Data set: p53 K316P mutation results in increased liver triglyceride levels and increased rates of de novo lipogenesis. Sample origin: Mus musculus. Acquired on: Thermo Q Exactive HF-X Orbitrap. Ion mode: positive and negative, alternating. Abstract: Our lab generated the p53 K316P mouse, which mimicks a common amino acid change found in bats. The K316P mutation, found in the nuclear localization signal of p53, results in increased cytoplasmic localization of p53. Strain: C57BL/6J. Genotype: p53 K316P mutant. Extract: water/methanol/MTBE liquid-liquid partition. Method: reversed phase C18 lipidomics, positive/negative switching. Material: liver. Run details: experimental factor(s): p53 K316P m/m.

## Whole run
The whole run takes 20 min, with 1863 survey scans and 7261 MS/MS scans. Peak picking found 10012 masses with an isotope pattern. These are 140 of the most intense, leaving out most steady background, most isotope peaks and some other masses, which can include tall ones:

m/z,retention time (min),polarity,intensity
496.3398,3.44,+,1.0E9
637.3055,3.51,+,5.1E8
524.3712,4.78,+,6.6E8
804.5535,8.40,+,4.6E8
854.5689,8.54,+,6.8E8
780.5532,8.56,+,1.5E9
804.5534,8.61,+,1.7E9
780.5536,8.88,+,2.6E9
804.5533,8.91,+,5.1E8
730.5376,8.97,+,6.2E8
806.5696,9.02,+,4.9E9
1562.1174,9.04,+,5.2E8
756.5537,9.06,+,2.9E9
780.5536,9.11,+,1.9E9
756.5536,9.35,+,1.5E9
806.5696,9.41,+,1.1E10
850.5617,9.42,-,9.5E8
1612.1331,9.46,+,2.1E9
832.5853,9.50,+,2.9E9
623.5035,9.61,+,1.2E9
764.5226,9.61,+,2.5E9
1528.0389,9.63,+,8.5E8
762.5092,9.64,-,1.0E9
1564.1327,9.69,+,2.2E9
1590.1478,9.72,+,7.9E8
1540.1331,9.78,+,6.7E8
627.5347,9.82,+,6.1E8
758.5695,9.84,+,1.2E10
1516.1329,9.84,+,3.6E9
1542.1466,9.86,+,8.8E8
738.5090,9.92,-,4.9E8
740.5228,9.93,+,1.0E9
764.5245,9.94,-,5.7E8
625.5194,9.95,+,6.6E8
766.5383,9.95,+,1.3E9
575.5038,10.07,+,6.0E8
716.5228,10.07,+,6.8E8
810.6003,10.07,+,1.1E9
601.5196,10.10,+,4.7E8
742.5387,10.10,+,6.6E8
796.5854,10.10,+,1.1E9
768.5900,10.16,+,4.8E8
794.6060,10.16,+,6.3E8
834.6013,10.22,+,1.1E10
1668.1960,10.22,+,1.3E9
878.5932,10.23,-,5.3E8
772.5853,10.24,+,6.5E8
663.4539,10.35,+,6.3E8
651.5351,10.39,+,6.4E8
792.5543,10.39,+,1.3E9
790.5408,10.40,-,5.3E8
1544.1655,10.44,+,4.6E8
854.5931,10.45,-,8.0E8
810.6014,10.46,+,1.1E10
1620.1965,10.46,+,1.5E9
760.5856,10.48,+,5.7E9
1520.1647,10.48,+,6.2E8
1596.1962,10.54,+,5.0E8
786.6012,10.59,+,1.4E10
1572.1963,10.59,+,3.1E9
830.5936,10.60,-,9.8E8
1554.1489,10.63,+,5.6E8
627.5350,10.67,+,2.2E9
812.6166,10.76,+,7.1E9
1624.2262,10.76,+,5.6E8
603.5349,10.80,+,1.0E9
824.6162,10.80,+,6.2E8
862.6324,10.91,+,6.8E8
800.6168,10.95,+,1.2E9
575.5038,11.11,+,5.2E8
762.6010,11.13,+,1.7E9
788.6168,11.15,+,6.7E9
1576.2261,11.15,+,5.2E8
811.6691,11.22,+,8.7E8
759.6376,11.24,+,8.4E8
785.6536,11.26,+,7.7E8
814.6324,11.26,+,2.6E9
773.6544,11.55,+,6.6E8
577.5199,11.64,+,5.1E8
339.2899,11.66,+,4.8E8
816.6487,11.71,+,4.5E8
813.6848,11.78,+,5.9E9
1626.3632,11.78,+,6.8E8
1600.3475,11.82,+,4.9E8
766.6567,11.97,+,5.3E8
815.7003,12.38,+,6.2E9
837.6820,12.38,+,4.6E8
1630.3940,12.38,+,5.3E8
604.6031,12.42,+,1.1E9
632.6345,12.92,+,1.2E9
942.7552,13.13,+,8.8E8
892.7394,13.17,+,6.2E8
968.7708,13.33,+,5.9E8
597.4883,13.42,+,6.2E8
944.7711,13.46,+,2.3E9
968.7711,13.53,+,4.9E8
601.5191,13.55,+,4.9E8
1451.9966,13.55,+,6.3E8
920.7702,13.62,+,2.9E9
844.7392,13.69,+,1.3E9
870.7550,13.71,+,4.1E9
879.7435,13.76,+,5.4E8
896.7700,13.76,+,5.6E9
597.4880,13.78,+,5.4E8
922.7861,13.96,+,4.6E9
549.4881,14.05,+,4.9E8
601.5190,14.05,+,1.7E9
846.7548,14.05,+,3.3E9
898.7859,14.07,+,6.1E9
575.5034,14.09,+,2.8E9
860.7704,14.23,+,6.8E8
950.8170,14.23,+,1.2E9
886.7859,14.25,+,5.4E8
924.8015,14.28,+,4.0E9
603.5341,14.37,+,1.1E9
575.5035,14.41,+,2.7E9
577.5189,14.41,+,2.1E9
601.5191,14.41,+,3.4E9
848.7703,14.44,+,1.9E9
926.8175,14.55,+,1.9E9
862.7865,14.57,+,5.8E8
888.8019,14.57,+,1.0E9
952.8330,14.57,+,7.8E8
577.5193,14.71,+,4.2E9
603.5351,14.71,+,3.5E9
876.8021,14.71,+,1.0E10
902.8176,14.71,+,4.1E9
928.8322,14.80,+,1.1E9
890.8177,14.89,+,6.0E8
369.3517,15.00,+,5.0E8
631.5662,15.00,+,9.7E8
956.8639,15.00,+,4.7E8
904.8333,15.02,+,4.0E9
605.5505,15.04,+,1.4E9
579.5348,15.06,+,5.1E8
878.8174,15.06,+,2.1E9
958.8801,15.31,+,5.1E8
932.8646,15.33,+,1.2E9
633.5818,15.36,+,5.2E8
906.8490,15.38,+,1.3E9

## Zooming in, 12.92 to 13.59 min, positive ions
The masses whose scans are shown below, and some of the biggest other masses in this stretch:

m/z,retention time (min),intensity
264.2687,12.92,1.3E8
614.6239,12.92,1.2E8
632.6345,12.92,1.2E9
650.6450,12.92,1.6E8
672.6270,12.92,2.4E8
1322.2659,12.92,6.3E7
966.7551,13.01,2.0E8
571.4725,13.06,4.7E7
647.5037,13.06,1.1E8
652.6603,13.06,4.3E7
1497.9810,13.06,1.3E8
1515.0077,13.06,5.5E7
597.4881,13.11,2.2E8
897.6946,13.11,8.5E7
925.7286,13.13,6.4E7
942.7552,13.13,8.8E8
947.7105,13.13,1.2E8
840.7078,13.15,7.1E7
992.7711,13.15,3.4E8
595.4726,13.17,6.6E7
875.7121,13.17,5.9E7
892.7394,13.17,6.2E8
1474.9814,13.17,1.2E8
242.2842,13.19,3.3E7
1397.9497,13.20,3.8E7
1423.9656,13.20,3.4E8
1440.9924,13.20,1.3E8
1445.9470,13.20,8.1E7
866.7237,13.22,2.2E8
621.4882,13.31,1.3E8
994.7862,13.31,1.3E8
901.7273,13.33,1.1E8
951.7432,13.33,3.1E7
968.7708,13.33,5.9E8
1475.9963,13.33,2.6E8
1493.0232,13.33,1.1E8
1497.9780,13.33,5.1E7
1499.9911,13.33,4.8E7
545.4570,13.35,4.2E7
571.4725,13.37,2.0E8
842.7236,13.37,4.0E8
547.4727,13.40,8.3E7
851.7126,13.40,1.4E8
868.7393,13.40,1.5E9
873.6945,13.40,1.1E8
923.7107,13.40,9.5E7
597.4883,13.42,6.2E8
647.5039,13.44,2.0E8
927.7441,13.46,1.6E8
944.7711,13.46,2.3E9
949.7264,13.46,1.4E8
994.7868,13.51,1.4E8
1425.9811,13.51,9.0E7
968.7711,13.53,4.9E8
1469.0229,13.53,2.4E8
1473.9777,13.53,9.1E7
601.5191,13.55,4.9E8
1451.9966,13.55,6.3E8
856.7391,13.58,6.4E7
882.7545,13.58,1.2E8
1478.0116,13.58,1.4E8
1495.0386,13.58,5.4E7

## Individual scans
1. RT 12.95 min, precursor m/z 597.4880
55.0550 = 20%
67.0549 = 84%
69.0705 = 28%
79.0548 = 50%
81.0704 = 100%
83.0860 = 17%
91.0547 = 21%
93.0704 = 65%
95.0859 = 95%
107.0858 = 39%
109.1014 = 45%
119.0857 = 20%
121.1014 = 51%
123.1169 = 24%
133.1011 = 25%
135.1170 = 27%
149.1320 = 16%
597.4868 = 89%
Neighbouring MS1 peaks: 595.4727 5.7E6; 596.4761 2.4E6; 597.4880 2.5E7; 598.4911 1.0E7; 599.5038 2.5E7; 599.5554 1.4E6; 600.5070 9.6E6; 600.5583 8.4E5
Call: Best ion formula, uncertain: C39H65O4+.
Fragment ions:
55.0550 C4H7+
67.0549 C5H7+
69.0705 C5H9+
79.0548 C6H7+
81.0704 C6H9+
83.0860 C6H11+
91.0547 C7H7+
93.0704 C7H9+
95.0859 C7H11+
107.0858 C8H11+
109.1014 C8H13+
119.0857 C9H11+
121.1014 C9H13+
123.1169 C9H15+
133.1011 C10H13+
135.1170 C10H15+
149.1320 C11H17+
597.4868 C39H65O4+ precursor

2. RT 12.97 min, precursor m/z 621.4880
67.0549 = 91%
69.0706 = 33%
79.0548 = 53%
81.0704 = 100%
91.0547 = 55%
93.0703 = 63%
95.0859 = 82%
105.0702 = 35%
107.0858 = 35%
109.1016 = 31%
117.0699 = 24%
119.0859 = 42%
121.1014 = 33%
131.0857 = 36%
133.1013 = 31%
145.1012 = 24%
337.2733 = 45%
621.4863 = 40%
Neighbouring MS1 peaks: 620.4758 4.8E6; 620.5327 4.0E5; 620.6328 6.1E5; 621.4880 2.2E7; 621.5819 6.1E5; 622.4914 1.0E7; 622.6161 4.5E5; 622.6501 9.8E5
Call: Best ion formula, uncertain: C41H65O4+.
Fragment ions:
67.0549 C5H7+
69.0706 C5H9+
79.0548 C6H7+
81.0704 C6H9+
91.0547 C7H7+
93.0703 C7H9+
95.0859 C7H11+
105.0702 C8H9+
107.0858 C8H11+
109.1016 C8H13+
117.0699 C9H9+
119.0859 C9H11+
121.1014 C9H13+
131.0857 C10H11+
133.1013 C10H13+
145.1012 C11H13+
621.4863 C41H65O4+ precursor

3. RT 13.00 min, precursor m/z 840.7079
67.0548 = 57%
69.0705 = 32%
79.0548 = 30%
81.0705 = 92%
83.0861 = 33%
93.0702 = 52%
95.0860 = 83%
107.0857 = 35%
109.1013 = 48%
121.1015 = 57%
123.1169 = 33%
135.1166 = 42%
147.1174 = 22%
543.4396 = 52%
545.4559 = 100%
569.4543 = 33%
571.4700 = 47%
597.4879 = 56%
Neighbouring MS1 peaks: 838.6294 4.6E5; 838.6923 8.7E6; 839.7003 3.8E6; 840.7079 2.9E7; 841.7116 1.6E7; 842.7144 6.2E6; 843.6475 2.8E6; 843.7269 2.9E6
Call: Level 3: TG 50:6 | C53H90O6 | [M+NH4]+.
Fragment ions:
67.0548 C5H7+
69.0705 C5H9+
79.0548 C6H7+
81.0705 C6H9+
83.0861 C6H11+
93.0702 C7H9+
95.0860 C7H11+
107.0857 C8H11+
109.1013 C8H13+
121.1015 C9H13+
123.1169 C9H15+
135.1166 C10H15+
147.1174 C11H15+
545.4559 C35H61O4+
597.4879 C39H65O4+

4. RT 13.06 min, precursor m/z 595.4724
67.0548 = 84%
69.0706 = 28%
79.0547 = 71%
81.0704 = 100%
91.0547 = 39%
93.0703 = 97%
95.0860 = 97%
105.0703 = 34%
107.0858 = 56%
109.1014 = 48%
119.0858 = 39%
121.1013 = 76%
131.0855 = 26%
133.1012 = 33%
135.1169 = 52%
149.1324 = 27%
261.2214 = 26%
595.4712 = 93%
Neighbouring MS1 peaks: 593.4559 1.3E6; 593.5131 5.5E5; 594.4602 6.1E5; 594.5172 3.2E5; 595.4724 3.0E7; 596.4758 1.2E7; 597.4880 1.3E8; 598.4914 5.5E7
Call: Composition C39H63O4+; not identified further. Class: Glycerolipids.
Fragment ions:
67.0548 C5H7+
69.0706 C5H9+
79.0547 C6H7+
81.0704 C6H9+
91.0547 C7H7+
93.0703 C7H9+
95.0860 C7H11+
105.0703 C8H9+
107.0858 C8H11+
109.1014 C8H13+
119.0858 C9H11+
121.1013 C9H13+
131.0855 C10H11+
133.1012 C10H13+
135.1169 C10H15+
149.1324 C11H17+
261.2214 C18H29O+
595.4712 C39H63O4+ precursor

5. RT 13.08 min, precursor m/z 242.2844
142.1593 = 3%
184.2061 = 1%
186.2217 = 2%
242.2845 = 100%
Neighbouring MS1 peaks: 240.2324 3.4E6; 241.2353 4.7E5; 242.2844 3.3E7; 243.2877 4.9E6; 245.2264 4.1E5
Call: [M]+ of C16H36N; probably Tetrabutylammonium, CCCC[N+](CCCC)(CCCC)CCCC or a near isomer. Class: Organonitrogen compounds.
Candidates for C16H36N [M]+, with the chance of each:
Tetrabutylammonium, CCCC[N+](CCCC)(CCCC)CCCC: 0.48
something else: 0.52
Fragment ions:
142.1593 C9H20N+
184.2061 C12H26N+ loss of C4H10
186.2217 C12H28N+ loss of C4H8
242.2845 C16H36N+ precursor

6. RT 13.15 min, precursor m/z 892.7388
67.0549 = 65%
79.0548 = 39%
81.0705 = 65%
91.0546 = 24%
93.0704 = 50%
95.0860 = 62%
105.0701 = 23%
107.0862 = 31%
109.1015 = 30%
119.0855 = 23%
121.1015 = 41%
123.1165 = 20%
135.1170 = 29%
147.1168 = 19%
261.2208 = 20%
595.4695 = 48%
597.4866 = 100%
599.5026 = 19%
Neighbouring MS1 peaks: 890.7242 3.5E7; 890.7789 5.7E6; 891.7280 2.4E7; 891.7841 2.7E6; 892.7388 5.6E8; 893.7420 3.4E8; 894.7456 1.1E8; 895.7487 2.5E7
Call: Composition C57H98NO6+; not identified further. Class: Glycerolipids.
Fragment ions:
67.0549 C5H7+
79.0548 C6H7+
81.0705 C6H9+
91.0546 C7H7+
93.0704 C7H9+
95.0860 C7H11+
105.0701 C8H9+
107.0862 C8H11+
109.1015 C8H13+
119.0855 C9H11+
121.1015 C9H13+
123.1165 C9H15+
135.1170 C10H15+
147.1168 C11H15+

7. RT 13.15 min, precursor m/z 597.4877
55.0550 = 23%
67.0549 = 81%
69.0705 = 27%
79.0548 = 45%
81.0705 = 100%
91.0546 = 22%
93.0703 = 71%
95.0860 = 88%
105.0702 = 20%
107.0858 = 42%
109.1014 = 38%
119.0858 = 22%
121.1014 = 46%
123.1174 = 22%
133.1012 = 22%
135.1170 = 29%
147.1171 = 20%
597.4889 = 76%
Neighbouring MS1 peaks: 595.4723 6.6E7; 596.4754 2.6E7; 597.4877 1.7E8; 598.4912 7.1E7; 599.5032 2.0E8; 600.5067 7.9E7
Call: Best ion formula, uncertain: C39H65O4+.
Fragment ions:
55.0550 C4H7+
67.0549 C5H7+
69.0705 C5H9+
79.0548 C6H7+
81.0705 C6H9+
91.0546 C7H7+
93.0703 C7H9+
95.0860 C7H11+
105.0702 C8H9+
107.0858 C8H11+
109.1014 C8H13+
119.0858 C9H11+
121.1014 C9H13+
123.1174 C9H15+
133.1012 C10H13+
135.1170 C10H15+
147.1171 C11H15+
597.4889 C39H65O4+ precursor

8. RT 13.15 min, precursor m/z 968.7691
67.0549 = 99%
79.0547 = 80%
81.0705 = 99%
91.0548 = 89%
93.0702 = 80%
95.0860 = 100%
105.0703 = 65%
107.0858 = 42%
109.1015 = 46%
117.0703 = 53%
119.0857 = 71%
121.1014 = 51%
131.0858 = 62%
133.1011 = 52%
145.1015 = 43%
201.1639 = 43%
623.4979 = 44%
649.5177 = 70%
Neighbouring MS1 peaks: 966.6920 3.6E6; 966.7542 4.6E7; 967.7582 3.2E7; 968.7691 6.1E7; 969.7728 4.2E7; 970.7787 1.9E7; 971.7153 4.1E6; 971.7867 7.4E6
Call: Likely formula C63H98O6 ([M+NH4]+, ion C63H102NO6+). Class: Glycerolipids.
Fragment ions:
67.0549 C5H7+
79.0547 C6H7+
81.0705 C6H9+
91.0548 C7H7+
93.0702 C7H9+
95.0860 C7H11+
105.0703 C8H9+
107.0858 C8H11+
109.1015 C8H13+
117.0703 C9H9+
119.0857 C9H11+
121.1014 C9H13+
131.0858 C10H11+
133.1011 C10H13+
145.1015 C11H13+
201.1639 C15H21+

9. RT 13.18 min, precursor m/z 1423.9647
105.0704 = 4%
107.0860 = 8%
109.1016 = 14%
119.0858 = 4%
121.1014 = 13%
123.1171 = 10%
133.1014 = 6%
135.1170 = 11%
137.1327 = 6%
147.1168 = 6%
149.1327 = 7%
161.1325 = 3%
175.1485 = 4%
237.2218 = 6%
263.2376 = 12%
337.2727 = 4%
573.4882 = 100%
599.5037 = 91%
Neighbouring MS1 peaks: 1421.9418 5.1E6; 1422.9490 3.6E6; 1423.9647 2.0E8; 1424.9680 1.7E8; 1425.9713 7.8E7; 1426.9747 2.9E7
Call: Composition C79H141O17P2+; not identified further. Some main peaks are unassigned, so the spectrum may be mixed.

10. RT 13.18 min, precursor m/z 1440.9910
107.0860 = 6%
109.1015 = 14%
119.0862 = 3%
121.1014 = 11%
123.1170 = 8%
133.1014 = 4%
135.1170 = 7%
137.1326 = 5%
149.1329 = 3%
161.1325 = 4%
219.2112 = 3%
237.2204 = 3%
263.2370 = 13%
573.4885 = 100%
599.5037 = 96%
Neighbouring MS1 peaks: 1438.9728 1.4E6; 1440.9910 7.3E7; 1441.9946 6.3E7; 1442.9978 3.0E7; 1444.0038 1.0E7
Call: Elutes with scan 9, and the two masses fit one molecule, C79H140O17P2, as [M+H]+ there and [M+NH4]+ here. The ion is then C79H144NO17P2+.

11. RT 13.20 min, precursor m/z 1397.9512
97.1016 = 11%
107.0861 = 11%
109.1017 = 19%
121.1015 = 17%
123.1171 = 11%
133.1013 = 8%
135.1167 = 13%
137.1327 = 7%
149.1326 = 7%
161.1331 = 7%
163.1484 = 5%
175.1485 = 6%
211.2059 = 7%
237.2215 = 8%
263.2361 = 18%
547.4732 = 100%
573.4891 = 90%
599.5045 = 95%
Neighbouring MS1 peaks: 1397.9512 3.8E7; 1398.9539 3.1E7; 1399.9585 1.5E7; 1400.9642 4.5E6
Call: Composition C77H139O17P2+; not identified further. Some main peaks are unassigned, so the spectrum may be mixed.

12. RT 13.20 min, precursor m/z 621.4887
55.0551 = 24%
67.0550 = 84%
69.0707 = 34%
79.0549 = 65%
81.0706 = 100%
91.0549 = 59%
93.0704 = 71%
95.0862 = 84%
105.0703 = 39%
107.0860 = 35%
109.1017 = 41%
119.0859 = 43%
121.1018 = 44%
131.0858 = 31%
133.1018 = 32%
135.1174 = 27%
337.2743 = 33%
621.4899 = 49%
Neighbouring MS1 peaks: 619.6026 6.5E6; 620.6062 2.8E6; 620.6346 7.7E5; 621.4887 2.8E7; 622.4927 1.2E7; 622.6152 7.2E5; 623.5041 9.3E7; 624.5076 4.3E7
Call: Likely formula C41H66O5 ([M+H-H2O]+, ion C41H65O4+). Class: Glycerolipids.
Fragment ions:
55.0551 C4H7+
67.0550 C5H7+
69.0707 C5H9+
79.0549 C6H7+
81.0706 C6H9+
91.0549 C7H7+
93.0704 C7H9+
95.0862 C7H11+
105.0703 C8H9+
107.0860 C8H11+
109.1017 C8H13+
119.0859 C9H11+
121.1018 C9H13+
131.0858 C10H11+
133.1018 C10H13+
135.1174 C10H15+
337.2743 C21H37O3+
621.4899 C41H65O4+ precursor

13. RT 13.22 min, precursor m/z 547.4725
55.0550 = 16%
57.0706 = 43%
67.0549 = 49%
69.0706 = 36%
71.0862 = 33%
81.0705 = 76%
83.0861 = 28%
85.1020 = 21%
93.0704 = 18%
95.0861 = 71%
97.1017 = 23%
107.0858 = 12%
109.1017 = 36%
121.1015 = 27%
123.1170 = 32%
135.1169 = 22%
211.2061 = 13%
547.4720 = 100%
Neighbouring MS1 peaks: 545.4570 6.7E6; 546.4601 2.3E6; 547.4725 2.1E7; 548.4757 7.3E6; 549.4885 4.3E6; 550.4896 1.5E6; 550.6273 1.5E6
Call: Composition C35H63O4+; not identified further. Class: Glycerolipids.
Fragment ions:
55.0550 C4H7+
57.0706 C4H9+
67.0549 C5H7+
69.0706 C5H9+
71.0862 C5H11+
81.0705 C6H9+
83.0861 C6H11+
85.1020 C6H13+
93.0704 C7H9+
95.0861 C7H11+
97.1017 C7H13+
107.0858 C8H11+
109.1017 C8H13+
121.1015 C9H13+
123.1170 C9H15+
135.1169 C10H15+
211.2061 C14H27O+
547.4720 C35H63O4+ precursor

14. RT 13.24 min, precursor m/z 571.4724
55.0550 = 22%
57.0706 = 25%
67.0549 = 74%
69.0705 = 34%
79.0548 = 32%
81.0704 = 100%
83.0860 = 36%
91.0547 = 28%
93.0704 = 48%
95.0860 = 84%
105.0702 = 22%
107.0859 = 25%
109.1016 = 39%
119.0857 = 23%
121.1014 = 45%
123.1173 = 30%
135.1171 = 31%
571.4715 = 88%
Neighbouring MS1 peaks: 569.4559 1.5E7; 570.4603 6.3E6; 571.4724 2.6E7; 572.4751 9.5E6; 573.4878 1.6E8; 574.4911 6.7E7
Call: Composition C37H63O4+; not identified further. Class: Glycerolipids.
Fragment ions:
55.0550 C4H7+
57.0706 C4H9+
67.0549 C5H7+
69.0705 C5H9+
79.0548 C6H7+
81.0704 C6H9+
83.0860 C6H11+
91.0547 C7H7+
93.0704 C7H9+
95.0860 C7H11+
105.0702 C8H9+
107.0859 C8H11+
109.1016 C8H13+
119.0857 C9H11+
121.1014 C9H13+
123.1173 C9H15+
135.1171 C10H15+
571.4715 C37H63O4+ precursor

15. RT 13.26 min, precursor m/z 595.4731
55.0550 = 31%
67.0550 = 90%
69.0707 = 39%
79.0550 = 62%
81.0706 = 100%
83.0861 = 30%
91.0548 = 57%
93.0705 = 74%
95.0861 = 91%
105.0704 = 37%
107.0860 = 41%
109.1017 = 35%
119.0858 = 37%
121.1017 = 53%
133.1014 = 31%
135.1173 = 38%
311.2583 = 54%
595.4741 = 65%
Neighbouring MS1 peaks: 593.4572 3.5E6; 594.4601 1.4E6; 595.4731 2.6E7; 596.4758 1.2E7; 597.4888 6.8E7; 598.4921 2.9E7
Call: Best ion formula, uncertain: C39H63O4+.
Fragment ions:
55.0550 C4H7+
67.0550 C5H7+
69.0707 C5H9+
79.0550 C6H7+
81.0706 C6H9+
83.0861 C6H11+
91.0548 C7H7+
93.0705 C7H9+
95.0861 C7H11+
105.0704 C8H9+
107.0860 C8H11+
109.1017 C8H13+
119.0858 C9H11+
121.1017 C9H13+
133.1014 C10H13+
135.1173 C10H15+
311.2583 C19H35O3+
595.4741 C39H63O4+ precursor

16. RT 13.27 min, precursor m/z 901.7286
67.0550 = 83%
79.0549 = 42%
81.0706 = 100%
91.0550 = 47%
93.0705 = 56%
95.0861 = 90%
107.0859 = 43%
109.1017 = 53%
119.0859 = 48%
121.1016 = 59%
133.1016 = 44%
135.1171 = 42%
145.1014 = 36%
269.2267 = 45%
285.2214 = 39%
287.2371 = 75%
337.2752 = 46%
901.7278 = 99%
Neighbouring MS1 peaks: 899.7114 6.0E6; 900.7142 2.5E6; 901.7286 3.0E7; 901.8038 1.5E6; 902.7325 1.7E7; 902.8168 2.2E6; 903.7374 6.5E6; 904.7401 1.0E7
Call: Best ion formula, uncertain: C59H97O6+.
Fragment ions:
67.0550 C5H7+
79.0549 C6H7+
81.0706 C6H9+
91.0550 C7H7+
93.0705 C7H9+
95.0861 C7H11+
107.0859 C8H11+
109.1017 C8H13+
119.0859 C9H11+
121.1016 C9H13+
133.1016 C10H13+
135.1171 C10H15+
145.1014 C11H13+
269.2267 C20H29+
285.2214 C20H29O+
287.2371 C20H31O+
337.2752 C21H37O3+
901.7278 C59H97O6+ precursor

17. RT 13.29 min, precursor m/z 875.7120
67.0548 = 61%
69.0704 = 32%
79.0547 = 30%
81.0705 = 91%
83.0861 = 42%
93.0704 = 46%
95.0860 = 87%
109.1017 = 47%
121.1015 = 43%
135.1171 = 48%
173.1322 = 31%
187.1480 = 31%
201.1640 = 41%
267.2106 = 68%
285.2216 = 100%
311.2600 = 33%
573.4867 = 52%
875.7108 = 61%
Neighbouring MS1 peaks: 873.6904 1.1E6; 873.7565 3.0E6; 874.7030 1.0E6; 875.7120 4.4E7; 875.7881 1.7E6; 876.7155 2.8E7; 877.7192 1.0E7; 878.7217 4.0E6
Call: Appears at about the same time as scan 6, and together they fit one molecule, C57H94O6, as [M+NH4]+ there and [M+H]+ here. The ion is then C57H95O6+.
Fragment ions:
67.0548 C5H7+
69.0704 C5H9+
79.0547 C6H7+
81.0705 C6H9+
83.0861 C6H11+
93.0704 C7H9+
95.0860 C7H11+
109.1017 C8H13+
121.1015 C9H13+
135.1171 C10H15+
173.1322 C13H17+
187.1480 C14H19+
201.1640 C15H21+
267.2106 C20H27+
285.2216 C20H29O+
311.2600 C19H35O3+
875.7108 C57H95O6+ precursor

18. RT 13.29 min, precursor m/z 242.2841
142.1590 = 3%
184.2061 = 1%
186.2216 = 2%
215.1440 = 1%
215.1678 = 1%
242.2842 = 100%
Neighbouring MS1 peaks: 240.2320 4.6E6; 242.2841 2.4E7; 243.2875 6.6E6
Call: Composition C16H36N+; not identified further. Class: Organonitrogen compounds.
Fragment ions:
142.1590 C9H20N+
184.2061 C12H26N+ loss of C4H10
186.2216 C12H28N+ loss of C4H8
242.2842 C16H36N+ precursor

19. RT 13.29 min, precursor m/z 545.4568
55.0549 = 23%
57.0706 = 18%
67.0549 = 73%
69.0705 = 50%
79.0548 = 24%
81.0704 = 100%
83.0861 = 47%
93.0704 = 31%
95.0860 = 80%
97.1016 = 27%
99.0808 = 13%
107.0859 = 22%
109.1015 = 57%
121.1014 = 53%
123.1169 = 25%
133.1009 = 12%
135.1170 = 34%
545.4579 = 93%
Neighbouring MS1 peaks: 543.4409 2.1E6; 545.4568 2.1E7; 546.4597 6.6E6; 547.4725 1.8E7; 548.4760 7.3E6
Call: Best ion formula, uncertain: C35H61O4+.
Fragment ions:
55.0549 C4H7+
57.0706 C4H9+
67.0549 C5H7+
69.0705 C5H9+
79.0548 C6H7+
81.0704 C6H9+
83.0861 C6H11+
93.0704 C7H9+
95.0860 C7H11+
97.1016 C7H13+
99.0808 C6H11O+
107.0859 C8H11+
109.1015 C8H13+
121.1014 C9H13+
123.1169 C9H15+
133.1009 C10H13+
135.1170 C10H15+
545.4579 C35H61O4+ precursor

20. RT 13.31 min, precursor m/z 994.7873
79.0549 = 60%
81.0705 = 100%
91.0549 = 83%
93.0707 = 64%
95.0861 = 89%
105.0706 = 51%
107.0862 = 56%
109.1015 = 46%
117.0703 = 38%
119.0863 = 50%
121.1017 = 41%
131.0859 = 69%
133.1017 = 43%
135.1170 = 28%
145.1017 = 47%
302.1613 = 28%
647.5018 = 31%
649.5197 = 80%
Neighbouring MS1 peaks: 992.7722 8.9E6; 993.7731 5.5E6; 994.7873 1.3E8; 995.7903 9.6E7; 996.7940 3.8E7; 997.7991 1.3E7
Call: Composition C65H104NO6+; not identified further. Class: Glycerolipids.
Fragment ions:
79.0549 C6H7+
81.0705 C6H9+
91.0549 C7H7+
93.0707 C7H9+
95.0861 C7H11+
105.0706 C8H9+
107.0862 C8H11+
109.1015 C8H13+
117.0703 C9H9+
119.0863 C9H11+
121.1017 C9H13+
131.0859 C10H11+
133.1017 C10H13+
135.1170 C10H15+
145.1017 C11H13+
302.1613 C14H24NO6+
649.5197 C43H69O4+

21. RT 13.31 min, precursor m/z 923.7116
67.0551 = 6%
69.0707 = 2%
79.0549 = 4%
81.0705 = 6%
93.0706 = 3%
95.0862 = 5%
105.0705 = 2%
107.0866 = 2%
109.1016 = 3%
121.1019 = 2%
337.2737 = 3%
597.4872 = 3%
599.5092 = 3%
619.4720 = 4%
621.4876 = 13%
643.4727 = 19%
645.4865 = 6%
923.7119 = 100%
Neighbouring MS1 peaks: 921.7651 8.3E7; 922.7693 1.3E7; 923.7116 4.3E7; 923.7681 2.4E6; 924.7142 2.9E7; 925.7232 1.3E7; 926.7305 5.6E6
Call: Best ion formula, uncertain: C59H96NaO6+.
Fragment ions:
67.0551 C5H7+
69.0707 C5H9+
79.0549 C6H7+
81.0705 C6H9+
93.0706 C7H9+
95.0862 C7H11+
105.0705 C8H9+
107.0866 C8H11+
109.1016 C8H13+
121.1019 C9H13+
645.4865 C41H66NaO4+
923.7119 C59H96NaO6+ precursor

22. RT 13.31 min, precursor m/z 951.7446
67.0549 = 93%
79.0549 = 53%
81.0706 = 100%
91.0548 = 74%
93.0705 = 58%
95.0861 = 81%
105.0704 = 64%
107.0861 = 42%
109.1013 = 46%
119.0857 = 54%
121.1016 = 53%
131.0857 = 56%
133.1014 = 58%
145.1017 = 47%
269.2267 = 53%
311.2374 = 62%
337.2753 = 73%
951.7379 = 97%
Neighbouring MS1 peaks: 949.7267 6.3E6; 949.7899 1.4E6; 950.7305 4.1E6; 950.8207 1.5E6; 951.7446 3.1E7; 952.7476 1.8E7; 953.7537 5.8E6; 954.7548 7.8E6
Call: Comes out with scan 8, and the two masses fit one molecule, C63H98O6, as [M+NH4]+ there and [M+H]+ here. Without that clue: Small ions: 145.1017 C11H13+, 133.1014 C10H13+, 131.0857 C10H11+, 121.1016 C9H13+, 119.0857 C9H11+, 109.1013 C8H13+, 107.0861 C8H11+, 105.0704 C8H9+, 95.0861 C7H11+, 93.0705 C7H9+, 91.0548 C7H7+, 81.0706 C6H9+, 79.0549 C6H7+, 67.0549 C5H7+. Often a marker: 91.0548 (benzyl or tropylium); isomers are possible.

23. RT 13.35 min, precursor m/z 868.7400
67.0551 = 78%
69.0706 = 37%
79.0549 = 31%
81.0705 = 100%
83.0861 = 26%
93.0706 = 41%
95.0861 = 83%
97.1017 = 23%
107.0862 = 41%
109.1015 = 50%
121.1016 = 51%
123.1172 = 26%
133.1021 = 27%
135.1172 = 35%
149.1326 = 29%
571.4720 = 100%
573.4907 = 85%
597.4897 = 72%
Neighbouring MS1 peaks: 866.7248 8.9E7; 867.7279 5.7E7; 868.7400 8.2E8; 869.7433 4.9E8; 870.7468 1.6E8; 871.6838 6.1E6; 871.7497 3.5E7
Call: triacylglycerol; TG 52:6; C55H94O6; [M+NH4]+.
Fragment ions:
67.0551 C5H7+
69.0706 C5H9+
79.0549 C6H7+
81.0705 C6H9+
83.0861 C6H11+
93.0706 C7H9+
95.0861 C7H11+
97.1017 C7H13+
107.0862 C8H11+
109.1015 C8H13+
121.1016 C9H13+
123.1172 C9H15+
133.1021 C10H13+
135.1172 C10H15+
149.1326 C11H17+
571.4720 C37H63O4+
573.4907 C37H65O4+
597.4897 C39H65O4+

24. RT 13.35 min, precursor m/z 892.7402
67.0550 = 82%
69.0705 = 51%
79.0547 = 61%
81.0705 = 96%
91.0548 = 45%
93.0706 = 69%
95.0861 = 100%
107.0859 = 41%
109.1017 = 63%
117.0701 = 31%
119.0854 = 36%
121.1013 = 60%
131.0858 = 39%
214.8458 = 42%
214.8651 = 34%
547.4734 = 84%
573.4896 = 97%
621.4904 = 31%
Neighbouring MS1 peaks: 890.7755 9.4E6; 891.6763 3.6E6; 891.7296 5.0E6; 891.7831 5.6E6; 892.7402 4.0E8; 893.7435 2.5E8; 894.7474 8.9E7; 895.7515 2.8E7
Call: Elutes with scan 17, and the two masses fit one molecule, C57H94O6, as [M+H]+ there and [M+NH4]+ here. Lipid: TG 54:8 (C57H94O6, [M+NH4]+). Sum composition; the individual chains are not resolved.
Fragment ions:
67.0550 C5H7+
69.0705 C5H9+
79.0547 C6H7+
81.0705 C6H9+
91.0548 C7H7+
93.0706 C7H9+
95.0861 C7H11+
107.0859 C8H11+
109.1017 C8H13+
117.0701 C9H9+
119.0854 C9H11+
121.1013 C9H13+
131.0858 C10H11+
547.4734 C35H63O4+
573.4896 C37H65O4+
621.4904 C41H65O4+

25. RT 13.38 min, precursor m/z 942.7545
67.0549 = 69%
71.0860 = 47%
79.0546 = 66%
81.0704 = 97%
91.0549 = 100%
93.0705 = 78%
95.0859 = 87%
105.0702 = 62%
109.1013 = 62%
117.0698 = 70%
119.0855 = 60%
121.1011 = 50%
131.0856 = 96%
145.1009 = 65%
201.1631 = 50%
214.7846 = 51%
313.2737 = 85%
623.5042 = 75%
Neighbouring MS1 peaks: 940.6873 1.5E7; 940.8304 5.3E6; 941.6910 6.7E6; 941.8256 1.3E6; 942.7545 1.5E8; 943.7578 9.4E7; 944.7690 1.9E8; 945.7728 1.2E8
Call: Likely formula C61H96O6 ([M+NH4]+, ion C61H100NO6+). Class: Glycerolipids.
Fragment ions:
67.0549 C5H7+
71.0860 C5H11+
79.0546 C6H7+
81.0704 C6H9+
91.0549 C7H7+
93.0705 C7H9+
95.0859 C7H11+
105.0702 C8H9+
109.1013 C8H13+
117.0698 C9H9+
119.0855 C9H11+
121.1011 C9H13+
131.0856 C10H11+
145.1009 C11H13+
313.2737 C19H37O3+
623.5042 C41H67O4+

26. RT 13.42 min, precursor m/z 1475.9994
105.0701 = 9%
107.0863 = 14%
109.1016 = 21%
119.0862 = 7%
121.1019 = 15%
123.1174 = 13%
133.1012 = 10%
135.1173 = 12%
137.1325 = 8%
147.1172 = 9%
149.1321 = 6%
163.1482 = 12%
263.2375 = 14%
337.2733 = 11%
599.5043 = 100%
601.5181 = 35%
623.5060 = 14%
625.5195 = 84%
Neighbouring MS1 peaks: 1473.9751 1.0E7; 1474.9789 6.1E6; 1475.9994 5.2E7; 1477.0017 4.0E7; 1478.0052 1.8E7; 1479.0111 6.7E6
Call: Best ion formula, uncertain: C83H145O17P2+. Some main peaks are unassigned, so the spectrum may be mixed.

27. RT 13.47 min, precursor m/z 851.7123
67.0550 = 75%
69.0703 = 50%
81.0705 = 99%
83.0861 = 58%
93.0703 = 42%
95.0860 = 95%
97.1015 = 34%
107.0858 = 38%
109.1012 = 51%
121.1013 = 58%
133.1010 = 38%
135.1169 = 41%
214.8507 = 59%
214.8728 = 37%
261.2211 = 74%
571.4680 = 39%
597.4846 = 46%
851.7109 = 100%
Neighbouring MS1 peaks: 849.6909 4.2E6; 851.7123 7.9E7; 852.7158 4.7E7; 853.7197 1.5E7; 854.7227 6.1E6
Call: Appears at about the same time as scan 23, and the two masses fit one molecule, C55H94O6, as [M+NH4]+ there and [M+H]+ here. That would make the ion C55H95O6+.
Fragment ions:
67.0550 C5H7+
69.0703 C5H9+
81.0705 C6H9+
83.0861 C6H11+
93.0703 C7H9+
95.0860 C7H11+
97.1015 C7H13+
107.0858 C8H11+
109.1012 C8H13+
121.1013 C9H13+
133.1010 C10H13+
135.1169 C10H15+
261.2211 C18H29O+
851.7109 C55H95O6+ precursor

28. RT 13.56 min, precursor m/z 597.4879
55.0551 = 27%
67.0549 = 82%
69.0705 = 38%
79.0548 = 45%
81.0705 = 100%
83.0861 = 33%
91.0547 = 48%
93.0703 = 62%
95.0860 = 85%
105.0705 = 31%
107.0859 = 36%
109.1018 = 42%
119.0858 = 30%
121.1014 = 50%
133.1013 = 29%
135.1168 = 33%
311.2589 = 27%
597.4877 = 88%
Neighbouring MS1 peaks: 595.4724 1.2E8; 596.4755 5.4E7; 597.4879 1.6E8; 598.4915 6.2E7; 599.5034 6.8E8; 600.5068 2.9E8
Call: This mass peaks at the same time as that of scan 23, which has this ion among its fragments, so it may be a piece broken off in the ion source. Going by this scan only: Best ion formula, uncertain: C39H65O4+.
Fragment ions:
55.0551 C4H7+
67.0549 C5H7+
69.0705 C5H9+
79.0548 C6H7+
81.0705 C6H9+
83.0861 C6H11+
91.0547 C7H7+
93.0703 C7H9+
95.0860 C7H11+
105.0705 C8H9+
107.0859 C8H11+
109.1018 C8H13+
119.0858 C9H11+
121.1014 C9H13+
133.1013 C10H13+
135.1168 C10H15+
311.2589 C19H35O3+
597.4877 C39H65O4+ precursor

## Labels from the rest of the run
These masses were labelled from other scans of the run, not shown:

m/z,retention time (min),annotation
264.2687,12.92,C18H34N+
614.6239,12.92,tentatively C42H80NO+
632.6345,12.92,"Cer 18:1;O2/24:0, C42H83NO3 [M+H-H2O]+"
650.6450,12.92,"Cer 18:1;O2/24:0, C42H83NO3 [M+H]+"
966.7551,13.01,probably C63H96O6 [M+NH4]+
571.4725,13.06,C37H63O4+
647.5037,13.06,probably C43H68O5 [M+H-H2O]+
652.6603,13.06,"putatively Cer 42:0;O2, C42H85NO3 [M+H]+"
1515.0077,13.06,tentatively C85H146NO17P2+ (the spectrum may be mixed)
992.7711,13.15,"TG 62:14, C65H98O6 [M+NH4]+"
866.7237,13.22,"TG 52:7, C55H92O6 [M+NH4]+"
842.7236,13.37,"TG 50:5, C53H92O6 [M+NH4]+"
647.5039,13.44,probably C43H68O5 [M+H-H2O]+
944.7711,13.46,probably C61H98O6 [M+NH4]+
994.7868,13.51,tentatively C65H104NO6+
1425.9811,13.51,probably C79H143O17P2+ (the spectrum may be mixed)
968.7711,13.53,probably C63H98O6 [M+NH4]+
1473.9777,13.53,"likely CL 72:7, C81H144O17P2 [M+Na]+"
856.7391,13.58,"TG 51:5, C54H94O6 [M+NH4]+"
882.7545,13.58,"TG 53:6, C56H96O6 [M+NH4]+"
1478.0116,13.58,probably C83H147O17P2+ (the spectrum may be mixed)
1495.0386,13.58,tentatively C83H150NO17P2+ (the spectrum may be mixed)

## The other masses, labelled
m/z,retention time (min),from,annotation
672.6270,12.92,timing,probably [M+Na]+ of the molecule that gives 650.6450 (Cer 18:1;O2/24:0)
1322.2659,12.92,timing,probably [2M+Na]+ of the molecule that gives 650.6450 (Cer 18:1;O2/24:0)
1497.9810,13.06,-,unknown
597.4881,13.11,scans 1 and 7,tentatively C39H65O4+
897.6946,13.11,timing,probably [M+Na]+ of the molecule that gives 892.7394 (TG 54:8)
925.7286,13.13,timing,probably [M+H]+ of the molecule that gives 942.7552 (C61H96O6)
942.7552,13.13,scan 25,probably C61H96O6 [M+NH4]+
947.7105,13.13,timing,probably [M+Na]+ of the molecule that gives 942.7552 (C61H96O6)
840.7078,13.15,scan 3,"TG 50:6, C53H90O6 [M+NH4]+"
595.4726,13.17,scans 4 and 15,C39H63O4+
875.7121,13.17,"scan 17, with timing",probably [M+H]+ of the molecule that gives 892.7394 (TG 54:8)
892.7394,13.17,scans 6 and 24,"TG 54:8, C57H94O6 [M+NH4]+"
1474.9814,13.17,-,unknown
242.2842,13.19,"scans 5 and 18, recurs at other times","likely Tetrabutylammonium or an isomer, C16H36N [M]+, usually a lab contaminant (perhaps background, or a peak's tail)"
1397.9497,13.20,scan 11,probably C77H139O17P2+ (the spectrum may be mixed)
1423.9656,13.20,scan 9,"probably C79H141O17P2+ (the spectrum may be mixed), which with 1445.9470 and 1440.9924 fits [M+H]+ of C79H140O17P2"
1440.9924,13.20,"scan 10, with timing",probably [M+NH4]+ of the molecule that gives 1423.9656 (C79H140O17P2)
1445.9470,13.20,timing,probably [M+Na]+ of the molecule that gives 1423.9656 (C79H140O17P2)
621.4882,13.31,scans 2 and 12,probably C41H66O5 [M+H-H2O]+
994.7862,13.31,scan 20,C65H104NO6+
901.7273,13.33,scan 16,tentatively C59H97O6+
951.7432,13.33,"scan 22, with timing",probably [M+H]+ of the molecule that gives 968.7708 (C63H98O6)
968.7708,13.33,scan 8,probably C63H98O6 [M+NH4]+
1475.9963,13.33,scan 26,"tentatively C83H145O17P2+ (the spectrum may be mixed), which with 1497.9780 and 1493.0232 fits [M+H]+ of C83H144O17P2"
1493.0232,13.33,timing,probably [M+NH4]+ of the molecule that gives 1475.9963 (tentatively C83H144O17P2)
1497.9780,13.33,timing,probably [M+Na]+ of the molecule that gives 1475.9963 (tentatively C83H144O17P2)
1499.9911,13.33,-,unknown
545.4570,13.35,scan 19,tentatively C35H61O4+
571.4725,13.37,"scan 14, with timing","C37H63O4+, probably an in-source fragment of the molecule that gives 868.7393 (TG 52:6)"
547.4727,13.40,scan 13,C35H63O4+
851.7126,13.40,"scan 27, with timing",probably [M+H]+ of the molecule that gives 868.7393 (TG 52:6)
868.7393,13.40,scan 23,"TG 52:6, C55H94O6 [M+NH4]+"
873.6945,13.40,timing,probably [M+Na]+ of the molecule that gives 868.7393 (TG 52:6)
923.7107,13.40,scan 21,tentatively C59H96NaO6+
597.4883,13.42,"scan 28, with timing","C39H65O4+, probably an in-source fragment of the molecule that gives 868.7393 (TG 52:6)"
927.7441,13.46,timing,probably [M+H]+ of the molecule that gives 944.7711 (C61H98O6)
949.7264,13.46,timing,probably [M+Na]+ of the molecule that gives 944.7711 (C61H98O6)
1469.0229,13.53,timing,probably [M+NH4]+ of the molecule that gives 1473.9777 (likely CL 72:7)
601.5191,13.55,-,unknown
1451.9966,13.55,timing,probably [M+H]+ of the molecule that gives 1473.9777 (likely CL 72:7)

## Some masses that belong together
- At 12.92 min, 3 masses probably come from one molecule, Cer 18:1;O2/24:0 (C42H83NO3): 650.6450 [M+H]+, 672.6270 [M+Na]+ and 1322.2659 [2M+Na]+.
- At 13.13 min, 3 masses probably come from one molecule, C61H96O6: 942.7552 [M+NH4]+, 925.7286 [M+H]+ and 947.7105 [M+Na]+.
- At 13.17 min, 3 masses probably come from one molecule, TG 54:8 (C57H94O6): 892.7394 [M+NH4]+, 875.7121 [M+H]+ and 897.6946 [M+Na]+.
- At 13.20 min, 3 masses probably come from one molecule, C79H140O17P2: 1423.9656 [M+H]+, 1445.9470 [M+Na]+ and 1440.9924 [M+NH4]+.
- At 13.33 min, 2 masses probably come from one molecule, C63H98O6: 968.7708 [M+NH4]+ and 951.7432 [M+H]+.
- At 13.33 min, 3 masses probably come from one molecule, C83H144O17P2: 1475.9963 [M+H]+, 1497.9780 [M+Na]+ and 1493.0232 [M+NH4]+.
- At 13.40 min, 5 masses probably come from one molecule, TG 52:6 (C55H94O6): 868.7393 [M+NH4]+, 851.7126 [M+H]+, 873.6945 [M+Na]+, 571.4725 fragment and 597.4883 fragment.
- At 13.46 min, 3 masses probably come from one molecule, C61H98O6: 944.7711 [M+NH4]+, 927.7441 [M+H]+ and 949.7264 [M+Na]+.
- At 13.53 min, 3 masses probably come from one molecule, likely CL 72:7 (C81H144O17P2): 1473.9777 [M+Na]+, 1451.9966 [M+H]+ and 1469.0229 [M+NH4]+.